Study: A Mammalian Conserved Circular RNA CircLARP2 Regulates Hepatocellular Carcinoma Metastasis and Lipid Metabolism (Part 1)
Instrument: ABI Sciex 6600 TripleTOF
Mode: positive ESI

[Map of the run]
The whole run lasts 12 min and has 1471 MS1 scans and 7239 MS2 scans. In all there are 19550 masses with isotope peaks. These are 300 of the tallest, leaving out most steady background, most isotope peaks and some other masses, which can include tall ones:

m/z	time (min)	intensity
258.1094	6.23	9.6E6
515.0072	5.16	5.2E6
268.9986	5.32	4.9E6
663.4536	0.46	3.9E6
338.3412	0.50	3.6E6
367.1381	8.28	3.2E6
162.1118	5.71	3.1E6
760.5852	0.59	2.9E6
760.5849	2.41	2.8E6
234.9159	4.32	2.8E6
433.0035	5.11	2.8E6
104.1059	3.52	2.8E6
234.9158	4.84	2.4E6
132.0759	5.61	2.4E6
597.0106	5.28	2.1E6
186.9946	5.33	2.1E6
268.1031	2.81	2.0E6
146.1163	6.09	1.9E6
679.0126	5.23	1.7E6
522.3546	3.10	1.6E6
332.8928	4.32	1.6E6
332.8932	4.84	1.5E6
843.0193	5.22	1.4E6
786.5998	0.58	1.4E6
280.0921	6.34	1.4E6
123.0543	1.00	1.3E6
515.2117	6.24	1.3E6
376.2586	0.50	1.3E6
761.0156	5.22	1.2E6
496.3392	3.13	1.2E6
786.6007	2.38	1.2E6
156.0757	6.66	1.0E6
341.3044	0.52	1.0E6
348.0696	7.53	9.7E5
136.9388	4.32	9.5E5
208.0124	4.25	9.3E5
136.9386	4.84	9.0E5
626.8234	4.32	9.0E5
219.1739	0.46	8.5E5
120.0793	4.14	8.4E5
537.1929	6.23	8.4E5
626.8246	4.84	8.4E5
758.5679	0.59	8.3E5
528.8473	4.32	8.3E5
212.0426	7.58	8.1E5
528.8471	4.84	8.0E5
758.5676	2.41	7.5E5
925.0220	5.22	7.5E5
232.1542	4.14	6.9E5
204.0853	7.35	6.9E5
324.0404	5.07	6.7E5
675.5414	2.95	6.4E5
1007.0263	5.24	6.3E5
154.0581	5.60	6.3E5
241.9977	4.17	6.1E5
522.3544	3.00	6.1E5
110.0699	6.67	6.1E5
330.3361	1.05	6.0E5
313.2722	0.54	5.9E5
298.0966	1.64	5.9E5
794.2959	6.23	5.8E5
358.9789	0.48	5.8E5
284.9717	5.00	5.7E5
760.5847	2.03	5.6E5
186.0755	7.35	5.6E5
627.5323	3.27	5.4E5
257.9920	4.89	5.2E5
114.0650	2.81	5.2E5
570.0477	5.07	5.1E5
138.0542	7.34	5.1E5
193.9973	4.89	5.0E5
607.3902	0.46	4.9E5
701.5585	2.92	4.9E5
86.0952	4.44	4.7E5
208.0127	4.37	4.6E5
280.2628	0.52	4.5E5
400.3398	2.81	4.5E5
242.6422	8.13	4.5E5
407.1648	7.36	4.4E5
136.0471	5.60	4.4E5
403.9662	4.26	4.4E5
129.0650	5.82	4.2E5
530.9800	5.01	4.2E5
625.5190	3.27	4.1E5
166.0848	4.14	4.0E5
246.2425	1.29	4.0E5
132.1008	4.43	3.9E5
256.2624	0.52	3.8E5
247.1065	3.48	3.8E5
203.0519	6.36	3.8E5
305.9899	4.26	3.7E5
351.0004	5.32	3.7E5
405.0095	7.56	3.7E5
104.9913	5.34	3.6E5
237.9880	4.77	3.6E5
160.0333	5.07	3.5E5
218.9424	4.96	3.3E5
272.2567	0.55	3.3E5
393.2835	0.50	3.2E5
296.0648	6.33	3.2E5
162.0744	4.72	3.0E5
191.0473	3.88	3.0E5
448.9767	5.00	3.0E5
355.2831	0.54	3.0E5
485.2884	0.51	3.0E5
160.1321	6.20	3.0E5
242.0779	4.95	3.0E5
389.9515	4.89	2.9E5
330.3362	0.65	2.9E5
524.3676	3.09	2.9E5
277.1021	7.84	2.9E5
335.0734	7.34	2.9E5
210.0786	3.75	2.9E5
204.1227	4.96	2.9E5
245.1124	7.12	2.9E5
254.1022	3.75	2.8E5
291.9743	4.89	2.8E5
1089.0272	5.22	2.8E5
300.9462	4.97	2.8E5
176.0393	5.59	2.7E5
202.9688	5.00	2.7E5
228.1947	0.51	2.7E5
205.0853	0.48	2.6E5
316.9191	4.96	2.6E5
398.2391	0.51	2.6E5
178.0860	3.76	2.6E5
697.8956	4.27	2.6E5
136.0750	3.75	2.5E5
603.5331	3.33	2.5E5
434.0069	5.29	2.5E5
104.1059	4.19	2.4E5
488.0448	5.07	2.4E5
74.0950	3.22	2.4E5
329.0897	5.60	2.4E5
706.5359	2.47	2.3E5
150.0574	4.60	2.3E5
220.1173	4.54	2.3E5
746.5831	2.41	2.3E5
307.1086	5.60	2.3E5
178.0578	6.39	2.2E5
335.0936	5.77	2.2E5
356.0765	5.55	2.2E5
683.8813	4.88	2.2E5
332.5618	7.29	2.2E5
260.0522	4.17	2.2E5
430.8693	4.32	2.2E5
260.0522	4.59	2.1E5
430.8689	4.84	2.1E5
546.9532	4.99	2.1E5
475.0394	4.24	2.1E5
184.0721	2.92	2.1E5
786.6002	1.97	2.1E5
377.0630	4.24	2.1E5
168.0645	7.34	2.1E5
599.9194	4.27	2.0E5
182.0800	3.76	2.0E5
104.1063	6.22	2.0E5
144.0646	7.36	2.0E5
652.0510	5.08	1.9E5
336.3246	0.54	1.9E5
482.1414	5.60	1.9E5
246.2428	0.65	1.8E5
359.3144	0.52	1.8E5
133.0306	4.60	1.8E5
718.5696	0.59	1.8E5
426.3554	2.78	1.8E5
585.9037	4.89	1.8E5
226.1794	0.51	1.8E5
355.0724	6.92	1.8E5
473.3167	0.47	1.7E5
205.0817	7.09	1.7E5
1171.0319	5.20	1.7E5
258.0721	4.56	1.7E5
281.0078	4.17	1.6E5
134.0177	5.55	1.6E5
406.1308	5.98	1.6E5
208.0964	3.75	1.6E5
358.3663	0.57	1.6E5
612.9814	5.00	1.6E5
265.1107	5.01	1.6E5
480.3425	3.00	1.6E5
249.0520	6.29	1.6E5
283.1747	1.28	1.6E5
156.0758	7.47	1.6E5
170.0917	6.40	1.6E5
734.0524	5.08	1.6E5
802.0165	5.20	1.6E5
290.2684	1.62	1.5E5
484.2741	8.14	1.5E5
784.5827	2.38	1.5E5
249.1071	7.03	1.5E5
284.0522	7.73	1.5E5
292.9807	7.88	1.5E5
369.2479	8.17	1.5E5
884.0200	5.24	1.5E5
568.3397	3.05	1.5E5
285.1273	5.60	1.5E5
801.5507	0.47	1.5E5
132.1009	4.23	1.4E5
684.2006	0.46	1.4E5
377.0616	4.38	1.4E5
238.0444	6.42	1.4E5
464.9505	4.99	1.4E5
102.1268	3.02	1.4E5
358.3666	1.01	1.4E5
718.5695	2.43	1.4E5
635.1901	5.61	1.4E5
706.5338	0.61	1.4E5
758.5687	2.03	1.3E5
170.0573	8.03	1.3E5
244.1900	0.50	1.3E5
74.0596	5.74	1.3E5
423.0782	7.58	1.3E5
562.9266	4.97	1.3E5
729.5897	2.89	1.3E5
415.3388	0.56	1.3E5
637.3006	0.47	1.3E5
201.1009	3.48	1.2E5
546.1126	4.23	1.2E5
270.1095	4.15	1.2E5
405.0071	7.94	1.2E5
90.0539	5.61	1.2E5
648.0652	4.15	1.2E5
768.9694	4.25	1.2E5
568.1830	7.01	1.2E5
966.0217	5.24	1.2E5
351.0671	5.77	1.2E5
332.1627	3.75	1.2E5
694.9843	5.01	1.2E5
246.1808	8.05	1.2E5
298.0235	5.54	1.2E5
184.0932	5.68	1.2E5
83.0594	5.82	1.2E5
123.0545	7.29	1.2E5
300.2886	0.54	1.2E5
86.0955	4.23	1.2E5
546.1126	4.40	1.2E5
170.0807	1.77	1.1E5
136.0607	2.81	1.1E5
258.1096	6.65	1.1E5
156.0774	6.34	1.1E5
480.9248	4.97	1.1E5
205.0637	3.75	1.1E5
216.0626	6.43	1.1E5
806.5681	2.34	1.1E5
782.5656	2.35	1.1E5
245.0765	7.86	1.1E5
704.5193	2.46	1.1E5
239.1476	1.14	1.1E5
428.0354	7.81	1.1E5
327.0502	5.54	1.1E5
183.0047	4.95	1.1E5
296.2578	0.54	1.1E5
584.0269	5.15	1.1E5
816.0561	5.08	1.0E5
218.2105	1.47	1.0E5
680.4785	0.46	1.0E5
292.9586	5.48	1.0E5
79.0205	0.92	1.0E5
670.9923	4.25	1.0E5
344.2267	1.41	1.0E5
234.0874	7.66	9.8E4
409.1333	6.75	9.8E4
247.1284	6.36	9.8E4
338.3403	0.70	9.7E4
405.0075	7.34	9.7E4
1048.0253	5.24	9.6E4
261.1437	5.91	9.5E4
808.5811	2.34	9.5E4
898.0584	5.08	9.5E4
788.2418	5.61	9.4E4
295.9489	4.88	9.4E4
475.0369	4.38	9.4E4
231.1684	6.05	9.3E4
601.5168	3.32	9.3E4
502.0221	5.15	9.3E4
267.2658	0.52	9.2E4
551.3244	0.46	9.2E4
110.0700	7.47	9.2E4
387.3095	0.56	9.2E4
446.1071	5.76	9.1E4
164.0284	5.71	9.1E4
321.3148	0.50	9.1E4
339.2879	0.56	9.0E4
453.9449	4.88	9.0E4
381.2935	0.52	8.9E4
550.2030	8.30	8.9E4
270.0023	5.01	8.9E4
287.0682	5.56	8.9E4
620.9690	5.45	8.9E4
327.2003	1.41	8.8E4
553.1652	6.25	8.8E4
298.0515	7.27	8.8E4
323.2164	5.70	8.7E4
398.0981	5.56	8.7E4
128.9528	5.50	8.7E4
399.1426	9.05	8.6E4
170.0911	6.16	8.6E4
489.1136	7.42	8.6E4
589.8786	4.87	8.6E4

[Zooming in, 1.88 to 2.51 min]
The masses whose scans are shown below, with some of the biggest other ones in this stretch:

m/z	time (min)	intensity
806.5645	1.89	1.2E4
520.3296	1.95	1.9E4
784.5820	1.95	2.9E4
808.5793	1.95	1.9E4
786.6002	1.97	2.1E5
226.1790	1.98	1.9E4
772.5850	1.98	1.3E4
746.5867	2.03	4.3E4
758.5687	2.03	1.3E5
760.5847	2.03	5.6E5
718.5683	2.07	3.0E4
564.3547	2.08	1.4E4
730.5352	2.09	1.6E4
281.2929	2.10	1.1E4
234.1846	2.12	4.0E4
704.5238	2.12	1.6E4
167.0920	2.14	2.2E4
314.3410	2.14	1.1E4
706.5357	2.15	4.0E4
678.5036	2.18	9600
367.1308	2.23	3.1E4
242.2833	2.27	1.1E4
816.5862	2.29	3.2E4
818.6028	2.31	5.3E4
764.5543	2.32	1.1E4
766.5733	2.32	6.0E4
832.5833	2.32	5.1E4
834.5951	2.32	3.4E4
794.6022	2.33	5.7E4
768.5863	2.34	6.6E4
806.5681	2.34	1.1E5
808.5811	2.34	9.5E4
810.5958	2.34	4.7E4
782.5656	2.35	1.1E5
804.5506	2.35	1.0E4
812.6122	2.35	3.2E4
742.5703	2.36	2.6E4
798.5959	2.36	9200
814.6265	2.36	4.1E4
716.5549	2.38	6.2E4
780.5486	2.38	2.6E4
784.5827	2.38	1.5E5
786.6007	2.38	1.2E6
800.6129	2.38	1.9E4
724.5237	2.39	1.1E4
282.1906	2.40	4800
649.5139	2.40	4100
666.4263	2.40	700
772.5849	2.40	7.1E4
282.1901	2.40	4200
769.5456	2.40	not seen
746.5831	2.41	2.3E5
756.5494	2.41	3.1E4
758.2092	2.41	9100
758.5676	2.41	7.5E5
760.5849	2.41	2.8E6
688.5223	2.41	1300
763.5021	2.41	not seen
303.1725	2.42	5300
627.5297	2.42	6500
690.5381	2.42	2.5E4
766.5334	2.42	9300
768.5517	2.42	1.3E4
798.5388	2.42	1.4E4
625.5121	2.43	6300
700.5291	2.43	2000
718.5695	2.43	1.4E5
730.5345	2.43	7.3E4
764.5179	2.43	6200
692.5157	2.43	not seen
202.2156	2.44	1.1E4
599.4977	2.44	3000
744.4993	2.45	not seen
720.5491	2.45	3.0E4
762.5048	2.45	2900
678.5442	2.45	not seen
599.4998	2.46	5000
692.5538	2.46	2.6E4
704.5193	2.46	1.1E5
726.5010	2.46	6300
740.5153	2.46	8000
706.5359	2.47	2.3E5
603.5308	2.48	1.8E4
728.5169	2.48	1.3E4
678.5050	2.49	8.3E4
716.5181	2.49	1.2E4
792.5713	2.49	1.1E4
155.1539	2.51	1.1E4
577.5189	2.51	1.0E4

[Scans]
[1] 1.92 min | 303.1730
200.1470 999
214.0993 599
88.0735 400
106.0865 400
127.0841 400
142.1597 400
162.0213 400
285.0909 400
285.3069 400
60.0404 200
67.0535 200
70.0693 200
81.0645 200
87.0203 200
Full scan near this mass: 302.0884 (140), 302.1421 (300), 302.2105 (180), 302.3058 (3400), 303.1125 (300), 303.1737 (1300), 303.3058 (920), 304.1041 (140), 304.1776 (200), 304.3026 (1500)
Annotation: By mass alone: 142.1597 C9H20N+, 106.0865 C4H12NO2+. The spectrum may be mixed.

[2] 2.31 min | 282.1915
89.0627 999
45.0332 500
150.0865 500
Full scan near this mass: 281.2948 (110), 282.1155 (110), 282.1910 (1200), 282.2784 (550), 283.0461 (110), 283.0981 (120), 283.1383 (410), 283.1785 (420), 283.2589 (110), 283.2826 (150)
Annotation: Ion formula probably C12H28NO6+. A better scan would help confirm this. Much of the strong signal is not assigned to this ion.

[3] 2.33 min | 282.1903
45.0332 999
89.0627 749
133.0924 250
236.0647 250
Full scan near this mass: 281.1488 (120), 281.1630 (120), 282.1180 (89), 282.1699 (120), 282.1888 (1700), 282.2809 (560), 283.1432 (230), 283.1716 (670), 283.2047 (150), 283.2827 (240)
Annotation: Ion formula probably C12H28NO6+. A better scan would help confirm this. Much of the strong signal is not assigned to this ion.

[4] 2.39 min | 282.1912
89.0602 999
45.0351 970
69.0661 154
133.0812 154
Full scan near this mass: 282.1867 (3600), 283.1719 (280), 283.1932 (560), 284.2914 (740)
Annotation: Ion C12H28NO6+, likely [M+NH4]+ of C12H24O6; structure open. Much of the strong signal is not assigned to this ion.

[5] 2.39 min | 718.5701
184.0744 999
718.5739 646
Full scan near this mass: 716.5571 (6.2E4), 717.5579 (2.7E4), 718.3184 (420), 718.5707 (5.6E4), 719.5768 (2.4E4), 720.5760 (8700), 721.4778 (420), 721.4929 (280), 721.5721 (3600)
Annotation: Probably PC O-32:1, C40H80NO7P, as [M+H]+. A better scan would help confirm this. Estimated probability 0.81.

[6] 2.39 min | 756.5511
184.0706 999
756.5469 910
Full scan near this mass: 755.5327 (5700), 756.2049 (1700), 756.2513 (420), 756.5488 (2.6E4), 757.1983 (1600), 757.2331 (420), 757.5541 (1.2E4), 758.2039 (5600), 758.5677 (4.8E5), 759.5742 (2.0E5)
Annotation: The ion is C42H79NO8P+. A better scan would help confirm this.

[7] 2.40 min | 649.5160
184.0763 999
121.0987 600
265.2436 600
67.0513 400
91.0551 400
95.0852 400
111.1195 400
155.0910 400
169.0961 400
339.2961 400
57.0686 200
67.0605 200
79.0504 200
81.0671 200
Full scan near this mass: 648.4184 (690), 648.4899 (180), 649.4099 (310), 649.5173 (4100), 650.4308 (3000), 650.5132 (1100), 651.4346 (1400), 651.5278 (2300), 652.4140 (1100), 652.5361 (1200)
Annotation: By mass alone: 95.0852 C7H11+, 91.0551 C7H7+, 57.0686 C4H9+.

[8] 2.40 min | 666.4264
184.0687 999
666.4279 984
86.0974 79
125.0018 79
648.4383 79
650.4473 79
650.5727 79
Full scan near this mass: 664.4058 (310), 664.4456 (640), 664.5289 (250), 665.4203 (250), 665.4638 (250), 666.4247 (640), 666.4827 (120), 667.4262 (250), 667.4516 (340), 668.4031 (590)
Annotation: Ion formula probably C33H65NO10P+. A better scan would help confirm this.

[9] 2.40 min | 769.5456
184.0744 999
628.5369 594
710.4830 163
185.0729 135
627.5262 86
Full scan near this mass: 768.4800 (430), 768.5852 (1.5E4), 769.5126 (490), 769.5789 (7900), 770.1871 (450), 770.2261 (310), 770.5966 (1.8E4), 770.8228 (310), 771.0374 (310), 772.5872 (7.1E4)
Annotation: Ion C42H78N2O8P+, likely [M+NH4]+ of C42H74NO8P; structure open. Estimated probability 0.74.

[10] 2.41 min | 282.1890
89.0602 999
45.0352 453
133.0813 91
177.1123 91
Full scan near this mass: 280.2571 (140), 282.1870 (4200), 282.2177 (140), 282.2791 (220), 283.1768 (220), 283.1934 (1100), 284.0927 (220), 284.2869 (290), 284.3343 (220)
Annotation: Ion C12H28NO6+, likely [M+NH4]+ of C12H24O6; structure open. Estimated probability 0.75.
Fragment ions: 177.1123 = C8H17O4+; 89.0602 = C4H9O2+
Possible structures for C12H24O6 [M+NH4]+ (probability): 47% 18-Crown-6, C1COCCOCCOCCOCCOCCO1; 53% something else

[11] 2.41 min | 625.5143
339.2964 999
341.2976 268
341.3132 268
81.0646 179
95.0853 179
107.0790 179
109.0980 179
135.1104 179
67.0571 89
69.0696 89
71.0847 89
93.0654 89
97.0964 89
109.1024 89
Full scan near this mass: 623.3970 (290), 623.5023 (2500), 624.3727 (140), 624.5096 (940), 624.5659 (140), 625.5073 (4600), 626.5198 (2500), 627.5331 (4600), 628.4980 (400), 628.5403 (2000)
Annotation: Ion formula probably C39H70NaO4+. This ion alone may not settle the call.

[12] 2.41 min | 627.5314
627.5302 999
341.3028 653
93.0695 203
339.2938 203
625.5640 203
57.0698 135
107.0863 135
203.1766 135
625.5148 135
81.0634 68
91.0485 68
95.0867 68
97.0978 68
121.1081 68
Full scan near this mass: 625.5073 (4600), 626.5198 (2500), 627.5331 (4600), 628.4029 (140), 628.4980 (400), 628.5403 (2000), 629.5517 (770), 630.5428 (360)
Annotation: Ion formula probably C41H71O4+. The call may need more than this one scan.

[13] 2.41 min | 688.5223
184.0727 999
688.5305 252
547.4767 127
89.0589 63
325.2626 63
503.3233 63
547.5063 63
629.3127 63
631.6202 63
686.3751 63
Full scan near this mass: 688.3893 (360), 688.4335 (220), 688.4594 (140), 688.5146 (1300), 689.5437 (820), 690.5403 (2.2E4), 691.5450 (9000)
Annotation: Ion formula probably C38H75NO7P+. A better scan would help confirm this. Estimated probability 0.83.
Fragment ions: 688.5305 = C38H75NO7P+ (precursor); 547.5063 = C36H67O3+; 184.0727 = C5H15NO4P+

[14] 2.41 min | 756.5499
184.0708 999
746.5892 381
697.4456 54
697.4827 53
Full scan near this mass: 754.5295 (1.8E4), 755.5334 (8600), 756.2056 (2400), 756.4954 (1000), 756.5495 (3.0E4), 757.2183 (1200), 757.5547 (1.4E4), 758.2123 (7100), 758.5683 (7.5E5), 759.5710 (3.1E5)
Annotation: Ion formula probably C42H79NO8P+. A better scan would help confirm this.

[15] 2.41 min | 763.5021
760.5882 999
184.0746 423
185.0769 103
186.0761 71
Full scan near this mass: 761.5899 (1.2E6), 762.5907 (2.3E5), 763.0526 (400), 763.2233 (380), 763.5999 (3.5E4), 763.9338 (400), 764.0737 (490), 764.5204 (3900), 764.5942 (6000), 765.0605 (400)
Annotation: Ion formula probably C41H74NNaO8P+. What was isolated is the M+1 isotope of that ion.

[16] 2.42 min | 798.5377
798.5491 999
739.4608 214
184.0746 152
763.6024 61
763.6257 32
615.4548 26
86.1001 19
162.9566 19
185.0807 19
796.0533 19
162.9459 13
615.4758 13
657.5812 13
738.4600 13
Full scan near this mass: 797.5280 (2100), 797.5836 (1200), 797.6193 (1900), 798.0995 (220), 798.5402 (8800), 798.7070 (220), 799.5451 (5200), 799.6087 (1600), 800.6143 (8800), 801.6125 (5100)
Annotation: Ion formula probably C42H82KNO8P+. Estimated probability 0.55.
Fragment ions: 798.5491 = C42H82KNO8P+ (precursor); 739.4608 = C39H73KO8P+ loss of C3H9N; 162.9566 = C2H5KO4P+

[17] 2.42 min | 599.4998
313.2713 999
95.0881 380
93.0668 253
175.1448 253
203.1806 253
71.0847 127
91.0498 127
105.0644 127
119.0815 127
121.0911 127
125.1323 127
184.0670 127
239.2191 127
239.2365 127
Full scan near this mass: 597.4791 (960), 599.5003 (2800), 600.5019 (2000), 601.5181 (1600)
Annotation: By mass alone: 125.1323 C9H17+, 105.0644 C3H9N2O2+, 71.0847 C5H11+.

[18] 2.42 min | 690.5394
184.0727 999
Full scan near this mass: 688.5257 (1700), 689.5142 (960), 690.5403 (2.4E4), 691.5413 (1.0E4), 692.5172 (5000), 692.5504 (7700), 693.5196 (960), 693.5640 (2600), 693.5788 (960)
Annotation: Probably PC O-30:1, C38H76NO7P, as [M+H]+. Estimated probability 0.87.
Fragment ions: 184.0727 = C5H15NO4P+

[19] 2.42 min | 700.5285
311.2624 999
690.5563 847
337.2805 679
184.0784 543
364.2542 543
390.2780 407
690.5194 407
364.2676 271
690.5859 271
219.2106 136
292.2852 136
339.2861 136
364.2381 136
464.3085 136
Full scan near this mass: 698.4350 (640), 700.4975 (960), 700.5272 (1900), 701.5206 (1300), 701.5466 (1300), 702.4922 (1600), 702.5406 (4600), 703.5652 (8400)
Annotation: Ion formula probably C37H76NNaO7P+. This ion alone may not settle the call.

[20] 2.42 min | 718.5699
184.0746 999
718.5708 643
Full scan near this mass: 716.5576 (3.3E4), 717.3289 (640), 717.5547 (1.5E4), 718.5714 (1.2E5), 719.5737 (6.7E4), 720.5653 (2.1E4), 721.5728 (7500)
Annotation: Probably PC O-32:1, C40H80NO7P, as [M+H]+. A better scan would help confirm this. Estimated probability 0.81.

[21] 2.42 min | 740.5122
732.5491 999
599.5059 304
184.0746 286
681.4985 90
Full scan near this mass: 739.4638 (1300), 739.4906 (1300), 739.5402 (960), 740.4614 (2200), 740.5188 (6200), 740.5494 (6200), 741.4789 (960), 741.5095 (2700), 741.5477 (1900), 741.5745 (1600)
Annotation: Ion formula probably C41H73NO8P+. What was isolated is the M+2 isotope of that ion. The spectrum may be mixed.

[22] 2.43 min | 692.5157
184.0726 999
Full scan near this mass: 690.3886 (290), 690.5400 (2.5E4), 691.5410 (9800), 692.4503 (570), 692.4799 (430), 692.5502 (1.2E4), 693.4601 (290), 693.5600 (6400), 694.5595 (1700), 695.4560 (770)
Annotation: Ion C37H75NO8P+, likely [M+H]+ of C37H74NO8P; structure open. Estimated probability 0.99.
Fragment ions: 184.0726 = C5H15NO4P+

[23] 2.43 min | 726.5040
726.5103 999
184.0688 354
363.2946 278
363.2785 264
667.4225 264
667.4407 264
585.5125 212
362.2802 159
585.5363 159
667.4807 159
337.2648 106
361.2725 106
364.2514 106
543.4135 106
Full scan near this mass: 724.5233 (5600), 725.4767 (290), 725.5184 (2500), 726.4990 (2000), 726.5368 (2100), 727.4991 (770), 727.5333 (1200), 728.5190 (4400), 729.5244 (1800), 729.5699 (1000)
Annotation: Ion formula probably C40H73NO8P+. Estimated probability 0.64. Class: Glycerophospholipids. The spectrum may be mixed.
Fragment ions: 726.5103 = C40H73NO8P+ (precursor); 543.4135 = C31H60O5P+; 362.2802 = C19H41NO3P+; 361.2725 = C23H37O3+

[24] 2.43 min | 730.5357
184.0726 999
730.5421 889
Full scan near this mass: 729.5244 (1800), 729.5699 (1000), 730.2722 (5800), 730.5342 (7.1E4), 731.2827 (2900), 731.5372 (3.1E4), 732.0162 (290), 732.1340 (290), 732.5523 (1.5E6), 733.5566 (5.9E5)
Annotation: Ion C40H77NO8P+, likely [M+H]+ of C40H76NO8P; structure open. Estimated probability 0.88. Class: Glycerophospholipids.
Fragment ions: 730.5421 = C40H77NO8P+ (precursor); 184.0726 = C5H15NO4P+

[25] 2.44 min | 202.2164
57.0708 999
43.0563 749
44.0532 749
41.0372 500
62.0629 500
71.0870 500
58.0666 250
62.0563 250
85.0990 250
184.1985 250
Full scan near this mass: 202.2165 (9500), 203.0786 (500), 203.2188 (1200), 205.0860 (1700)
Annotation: The ion is C12H28NO+. A better scan would help confirm this. Much of the strong signal is not assigned to this ion.

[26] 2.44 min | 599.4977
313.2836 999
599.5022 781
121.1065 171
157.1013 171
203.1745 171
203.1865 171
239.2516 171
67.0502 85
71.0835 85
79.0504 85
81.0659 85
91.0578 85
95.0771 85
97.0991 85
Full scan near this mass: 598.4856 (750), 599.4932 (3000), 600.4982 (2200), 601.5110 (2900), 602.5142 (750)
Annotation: Ion formula probably C37H68NaO4+. This ion alone may not settle the call. Estimated probability 0.63.
Fragment ions: 599.5022 = C37H68NaO4+ (precursor); 157.1013 = C12H13+

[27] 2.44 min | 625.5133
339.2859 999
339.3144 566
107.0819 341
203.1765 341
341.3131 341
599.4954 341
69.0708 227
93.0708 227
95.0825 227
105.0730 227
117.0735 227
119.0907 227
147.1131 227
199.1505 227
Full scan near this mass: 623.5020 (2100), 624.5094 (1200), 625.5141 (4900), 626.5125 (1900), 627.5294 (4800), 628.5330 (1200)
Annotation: Ion formula probably C39H70NaO4+. This ion alone may not settle the call.

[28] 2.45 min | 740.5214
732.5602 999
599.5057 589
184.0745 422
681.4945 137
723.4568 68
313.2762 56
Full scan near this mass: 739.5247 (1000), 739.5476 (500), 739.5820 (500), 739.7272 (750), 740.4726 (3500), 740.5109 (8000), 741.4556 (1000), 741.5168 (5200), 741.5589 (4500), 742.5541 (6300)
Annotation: The ion is C41H75NO8P+.

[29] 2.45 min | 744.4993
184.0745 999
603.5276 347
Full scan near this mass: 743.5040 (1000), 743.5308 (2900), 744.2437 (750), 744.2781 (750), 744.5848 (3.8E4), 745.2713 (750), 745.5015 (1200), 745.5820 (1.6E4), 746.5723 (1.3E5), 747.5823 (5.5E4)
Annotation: Ion formula probably C41H72NNaO7P+. This ion alone may not settle the call. Estimated probability 0.55.

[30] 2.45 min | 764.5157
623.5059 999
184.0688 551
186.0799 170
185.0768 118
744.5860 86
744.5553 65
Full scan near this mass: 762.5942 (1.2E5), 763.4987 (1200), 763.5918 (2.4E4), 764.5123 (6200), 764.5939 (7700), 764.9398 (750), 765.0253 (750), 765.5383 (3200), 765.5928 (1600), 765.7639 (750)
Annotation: Lipid PE 36:3 (C41H76NO8P, [M+Na]+); chains and positions are not fixed. This ion alone may not settle the call. Estimated probability 0.92.
Fragment ions: 185.0768 = C7H14NaO4+

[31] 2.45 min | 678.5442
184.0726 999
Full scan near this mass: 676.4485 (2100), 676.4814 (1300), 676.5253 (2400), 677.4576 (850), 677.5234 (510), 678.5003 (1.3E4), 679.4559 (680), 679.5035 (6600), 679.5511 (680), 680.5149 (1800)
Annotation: Probably PC O-29:0, C37H76NO7P, as [M+H]+. Estimated probability 0.81.
Fragment ions: 184.0726 = C5H15NO4P+

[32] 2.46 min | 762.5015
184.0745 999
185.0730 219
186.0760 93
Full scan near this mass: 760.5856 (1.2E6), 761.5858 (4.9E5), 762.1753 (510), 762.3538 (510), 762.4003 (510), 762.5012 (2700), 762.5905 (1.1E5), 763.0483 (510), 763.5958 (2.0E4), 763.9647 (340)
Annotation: Ion formula probably C41H74NNaO8P+. Estimated probability 0.78. Class: Glycerophospholipids. The spectrum may be mixed.

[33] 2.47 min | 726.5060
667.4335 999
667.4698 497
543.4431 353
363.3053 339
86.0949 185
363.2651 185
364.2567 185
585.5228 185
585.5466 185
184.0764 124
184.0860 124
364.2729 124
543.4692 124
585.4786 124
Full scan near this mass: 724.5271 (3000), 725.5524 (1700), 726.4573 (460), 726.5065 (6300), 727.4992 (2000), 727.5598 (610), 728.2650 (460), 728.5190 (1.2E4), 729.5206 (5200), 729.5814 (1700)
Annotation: Probably PC 30:1, C38H74NO8P, as [M+Na]+. This ion alone may not settle the call. Estimated probability 0.87.
Fragment ions: 667.4335 = C35H65NaO8P+ loss of C3H9N; 585.5466 = C36H73O5+; 585.5228 = C37H70NaO3+; 543.4431 = C35H59O4+; 363.3053 = C27H39+; 184.0764 = C12H10NO+

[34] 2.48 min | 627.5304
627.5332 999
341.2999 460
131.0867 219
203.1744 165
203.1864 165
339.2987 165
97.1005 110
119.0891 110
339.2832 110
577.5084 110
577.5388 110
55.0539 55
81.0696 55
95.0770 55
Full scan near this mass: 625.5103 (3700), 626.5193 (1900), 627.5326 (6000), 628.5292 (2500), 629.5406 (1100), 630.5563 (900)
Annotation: By mass alone: 97.1005 C7H13+, 81.0696 C6H9+, 55.0539 C4H7+.

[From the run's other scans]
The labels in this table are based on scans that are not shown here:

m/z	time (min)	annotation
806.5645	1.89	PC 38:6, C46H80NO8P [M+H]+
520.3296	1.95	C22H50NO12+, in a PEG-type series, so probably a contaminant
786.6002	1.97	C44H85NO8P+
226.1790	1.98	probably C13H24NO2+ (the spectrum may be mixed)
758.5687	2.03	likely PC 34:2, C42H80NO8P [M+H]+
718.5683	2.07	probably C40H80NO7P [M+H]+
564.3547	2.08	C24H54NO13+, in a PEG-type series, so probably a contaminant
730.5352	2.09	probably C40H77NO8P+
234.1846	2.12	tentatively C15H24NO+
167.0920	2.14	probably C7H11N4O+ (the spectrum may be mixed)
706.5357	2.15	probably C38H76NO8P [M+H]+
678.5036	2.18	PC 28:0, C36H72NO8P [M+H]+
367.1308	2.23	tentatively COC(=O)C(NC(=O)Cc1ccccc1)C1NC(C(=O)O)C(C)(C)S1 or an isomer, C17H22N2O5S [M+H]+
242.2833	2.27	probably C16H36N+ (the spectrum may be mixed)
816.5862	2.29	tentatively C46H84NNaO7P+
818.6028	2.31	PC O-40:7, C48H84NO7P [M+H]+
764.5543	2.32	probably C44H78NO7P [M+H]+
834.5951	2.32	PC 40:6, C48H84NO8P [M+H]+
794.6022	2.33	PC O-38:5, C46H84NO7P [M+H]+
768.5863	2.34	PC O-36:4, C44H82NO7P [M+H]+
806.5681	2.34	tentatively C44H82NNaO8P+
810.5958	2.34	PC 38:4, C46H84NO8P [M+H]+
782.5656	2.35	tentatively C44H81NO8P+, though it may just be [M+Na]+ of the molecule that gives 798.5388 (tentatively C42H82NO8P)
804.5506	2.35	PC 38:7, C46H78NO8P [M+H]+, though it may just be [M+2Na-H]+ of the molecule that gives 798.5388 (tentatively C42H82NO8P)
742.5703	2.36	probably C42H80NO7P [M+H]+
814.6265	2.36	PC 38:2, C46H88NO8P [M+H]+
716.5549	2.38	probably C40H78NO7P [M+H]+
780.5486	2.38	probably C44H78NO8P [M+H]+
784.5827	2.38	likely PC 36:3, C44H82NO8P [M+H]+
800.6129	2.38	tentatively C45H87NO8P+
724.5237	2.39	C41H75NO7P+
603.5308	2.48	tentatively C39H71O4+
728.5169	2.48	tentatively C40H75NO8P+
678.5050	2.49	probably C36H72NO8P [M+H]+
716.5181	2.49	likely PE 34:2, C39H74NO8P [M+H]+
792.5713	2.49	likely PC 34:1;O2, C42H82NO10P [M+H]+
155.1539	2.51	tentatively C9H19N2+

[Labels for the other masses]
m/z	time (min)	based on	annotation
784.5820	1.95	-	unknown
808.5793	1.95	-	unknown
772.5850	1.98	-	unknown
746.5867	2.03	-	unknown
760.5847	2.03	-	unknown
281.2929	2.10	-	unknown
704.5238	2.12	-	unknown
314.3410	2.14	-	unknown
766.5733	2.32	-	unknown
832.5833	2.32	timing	probably [M+Na]+ of the molecule that gives 810.5958 (PC 38:4)
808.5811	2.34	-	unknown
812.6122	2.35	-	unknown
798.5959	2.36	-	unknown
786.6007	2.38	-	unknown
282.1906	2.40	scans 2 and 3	tentatively C12H28NO6+ (the spectrum may be mixed)
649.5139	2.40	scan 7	unknown
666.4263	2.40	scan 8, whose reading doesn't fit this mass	unknown
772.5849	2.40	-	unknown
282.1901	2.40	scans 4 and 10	probably C12H24O6 [M+NH4]+ (the spectrum may be mixed)
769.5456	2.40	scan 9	probably C42H74NO8P [M+NH4]+ (not in the survey scan, so doubtful)
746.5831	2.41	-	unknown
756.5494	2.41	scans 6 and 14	probably C42H79NO8P+
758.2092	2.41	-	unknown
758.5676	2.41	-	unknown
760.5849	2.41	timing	probably [M+H]+ of the molecule that gives 798.5388 (tentatively C42H82NO8P)
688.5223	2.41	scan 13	tentatively C38H75NO7P+
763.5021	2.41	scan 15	perhaps an isotope peak of C41H74NNaO8P+ (not in the survey scan, so doubtful)
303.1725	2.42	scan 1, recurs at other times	unknown (perhaps background, or a peak's tail)
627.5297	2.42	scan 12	tentatively C41H71O4+
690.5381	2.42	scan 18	likely PC O-30:1, C38H76NO7P [M+H]+
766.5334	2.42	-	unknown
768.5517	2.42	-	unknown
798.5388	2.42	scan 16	tentatively C42H82KNO8P+, which with 760.5849 fits [M+K]+ of C42H82NO8P
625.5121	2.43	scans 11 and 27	tentatively C39H70NaO4+
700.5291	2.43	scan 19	tentatively C37H76NNaO7P+
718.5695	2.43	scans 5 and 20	likely PC O-32:1, C40H80NO7P [M+H]+
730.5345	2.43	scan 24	probably C40H76NO8P [M+H]+
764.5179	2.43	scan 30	likely PE 36:3, C41H76NO8P [M+Na]+
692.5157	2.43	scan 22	probably C37H74NO8P [M+H]+ (not in the survey scan, so doubtful)
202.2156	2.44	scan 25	probably C12H28NO+ (the spectrum may be mixed)
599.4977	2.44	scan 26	tentatively C37H68NaO4+
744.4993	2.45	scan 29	tentatively C41H72NNaO7P+ (not in the survey scan, so doubtful)
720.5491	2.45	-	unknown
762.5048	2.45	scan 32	tentatively C41H74NNaO8P+ (the spectrum may be mixed)
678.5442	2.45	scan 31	likely PC O-29:0, C37H76NO7P [M+H]+ (not in the survey scan, so doubtful)
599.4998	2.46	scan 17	unknown
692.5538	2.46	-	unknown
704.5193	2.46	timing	probably [M+H]+ of the molecule that gives 726.5010 (likely PC 30:1)
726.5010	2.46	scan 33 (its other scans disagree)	likely PC 30:1, C38H74NO8P [M+Na]+
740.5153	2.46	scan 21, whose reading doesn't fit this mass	unknown
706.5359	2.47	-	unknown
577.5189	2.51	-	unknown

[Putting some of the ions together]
- At 2.34 min, 2 masses probably come from one molecule, PC 38:4 (C46H84NO8P): 810.5958 [M+H]+ and 832.5833 [M+Na]+.
- At 2.42 min, 2 masses probably come from one molecule, C42H82NO8P: 798.5388 [M+K]+ and 760.5849 [M+H]+.
- At 2.46 min, 2 masses probably come from one molecule, likely PC 30:1 (C38H74NO8P): 726.5010 [M+Na]+ and 704.5193 [M+H]+.